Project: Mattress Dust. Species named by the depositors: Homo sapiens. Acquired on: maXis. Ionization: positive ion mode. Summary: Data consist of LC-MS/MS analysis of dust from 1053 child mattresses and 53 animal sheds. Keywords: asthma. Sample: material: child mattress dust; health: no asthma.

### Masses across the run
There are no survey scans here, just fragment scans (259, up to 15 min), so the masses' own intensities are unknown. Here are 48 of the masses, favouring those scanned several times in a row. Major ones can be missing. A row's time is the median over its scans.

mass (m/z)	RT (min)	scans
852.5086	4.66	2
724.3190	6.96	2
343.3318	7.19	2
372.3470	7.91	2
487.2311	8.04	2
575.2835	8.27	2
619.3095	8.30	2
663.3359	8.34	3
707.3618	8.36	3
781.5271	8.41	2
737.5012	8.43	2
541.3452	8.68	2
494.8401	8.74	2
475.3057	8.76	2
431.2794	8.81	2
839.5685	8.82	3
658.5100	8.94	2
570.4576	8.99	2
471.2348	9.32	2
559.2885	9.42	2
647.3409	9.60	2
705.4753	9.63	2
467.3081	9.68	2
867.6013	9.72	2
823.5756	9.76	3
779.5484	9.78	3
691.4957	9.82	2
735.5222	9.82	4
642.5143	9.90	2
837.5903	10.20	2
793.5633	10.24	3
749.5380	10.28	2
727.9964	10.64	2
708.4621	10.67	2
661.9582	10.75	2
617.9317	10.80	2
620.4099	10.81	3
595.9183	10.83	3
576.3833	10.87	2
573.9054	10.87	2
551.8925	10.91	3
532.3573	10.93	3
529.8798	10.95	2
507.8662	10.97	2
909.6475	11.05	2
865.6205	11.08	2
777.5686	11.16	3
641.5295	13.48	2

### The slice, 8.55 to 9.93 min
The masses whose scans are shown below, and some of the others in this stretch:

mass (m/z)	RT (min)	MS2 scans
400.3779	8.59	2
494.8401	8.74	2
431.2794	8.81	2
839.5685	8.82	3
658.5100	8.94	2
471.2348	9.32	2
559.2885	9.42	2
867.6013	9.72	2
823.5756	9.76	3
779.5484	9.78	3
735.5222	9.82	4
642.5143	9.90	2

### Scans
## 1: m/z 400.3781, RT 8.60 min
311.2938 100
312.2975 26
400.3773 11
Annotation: Tentatively 2-hydroxyethyl-dimethyl-(2-octadecanoyloxyethyl)azanium, CCCCCCCCCCCCCCCCCC(=O)OCC[N+](C)(C)CCO or a related isomer (C24H50NO3, [M]+). Estimated probability 0.59.
Annotated peaks:
  311.2938: C20H39O2+ (C4H11NO lost)
  400.3773: C24H50NO3+ (precursor)

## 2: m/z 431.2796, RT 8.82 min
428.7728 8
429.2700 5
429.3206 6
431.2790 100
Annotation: Composition C26H39O5+; not identified further. A better scan would help confirm this.

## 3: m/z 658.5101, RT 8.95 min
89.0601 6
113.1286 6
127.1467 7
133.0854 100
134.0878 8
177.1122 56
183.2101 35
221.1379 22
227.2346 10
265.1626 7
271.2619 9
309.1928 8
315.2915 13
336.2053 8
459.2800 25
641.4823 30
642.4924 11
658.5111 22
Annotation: Tentatively C13-Alcohol-10-ethoxylate, CCCCCCCCCCCCCOCCOCCOCCOCCOCCOCCOCCOCCOCCOCCO or a related isomer (C33H68O11, [M+NH4]+). Estimated probability 0.51. Class: Organooxygen compounds.
Chance of each structure for C33H68O11 [M+NH4]+:
  0.40 C13-Alcohol-10-ethoxylate, CCCCCCCCCCCCCOCCOCCOCCOCCOCCOCCOCCOCCOCCOCCO
  0.07 CC(C)CCCCCCCCCCOCCOCCOCCOCCOCCOCCOCCOCCOCCOCCO
  0.53 none of these
Annotated peaks:
  89.0601: C4H9O2+
  127.1467: C9H19+
  133.0854: C6H13O3+
  183.2101: C13H27+
  221.1379: C10H21O5+
  227.2346: C15H31O+
  265.1626: C12H25O6+
  271.2619: C17H35O2+
  309.1928: C14H29O7+
  336.2053: C15H30NO7+
  459.2800: C20H43O11+
  641.4823: C33H69O11+ (NH3 lost)
  658.5111: C33H72NO11+ (precursor)

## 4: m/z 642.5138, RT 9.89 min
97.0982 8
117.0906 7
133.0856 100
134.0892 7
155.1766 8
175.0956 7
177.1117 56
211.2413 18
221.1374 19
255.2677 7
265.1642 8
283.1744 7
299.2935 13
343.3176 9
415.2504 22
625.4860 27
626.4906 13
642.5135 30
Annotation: Likely formula C33H68O10 ([M+NH4]+, ion C33H72NO10+). Estimated probability 0.85. Class: Organooxygen compounds. A better scan would help confirm this.
Annotated peaks:
  117.0906: C6H13O2+
  133.0856: C6H13O3+
  175.0956: C8H15O4+
  211.2413: C15H31+
  221.1374: C10H21O5+
  255.2677: C17H35O+
  265.1642: C12H25O6+
  283.1744: C12H27O7+
  299.2935: C19H39O2+
  343.3176: C21H43O3+
  415.2504: C18H39O10+
  625.4860: C33H69O10+ (NH3 lost)
  642.5135: C33H72NO10+ (precursor)

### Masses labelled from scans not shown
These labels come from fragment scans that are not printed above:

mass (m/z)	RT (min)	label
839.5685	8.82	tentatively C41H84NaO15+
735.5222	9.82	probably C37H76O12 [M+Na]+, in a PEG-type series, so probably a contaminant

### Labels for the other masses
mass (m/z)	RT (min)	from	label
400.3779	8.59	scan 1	tentatively 2-hydroxyethyl-dimethyl-(2-octadecanoyloxyethyl)azanium or an isomer, C24H50NO3 [M]+, usually a lab contaminant
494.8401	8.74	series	likely a PEG-type polymer or detergent, in a series with steps of C2H4O
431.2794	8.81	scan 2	probably C26H39O5+, in a PEG-type series, so probably a contaminant
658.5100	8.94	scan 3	tentatively C13-Alcohol-10-ethoxylate or an isomer, C33H68O11 [M+NH4]+, usually a lab contaminant
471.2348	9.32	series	likely a PEG-type polymer or detergent, in a series with steps of C2H4O
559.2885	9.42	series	likely a PEG-type polymer or detergent, in a series with steps of C2H4O
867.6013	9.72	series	likely a PEG-type polymer or detergent, in a series with steps of C2H4O
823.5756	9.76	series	likely a PEG-type polymer or detergent, in a series with steps of C2H4O
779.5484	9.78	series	likely a PEG-type polymer or detergent, in a series with steps of C2H4O
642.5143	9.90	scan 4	probably C33H68O10 [M+NH4]+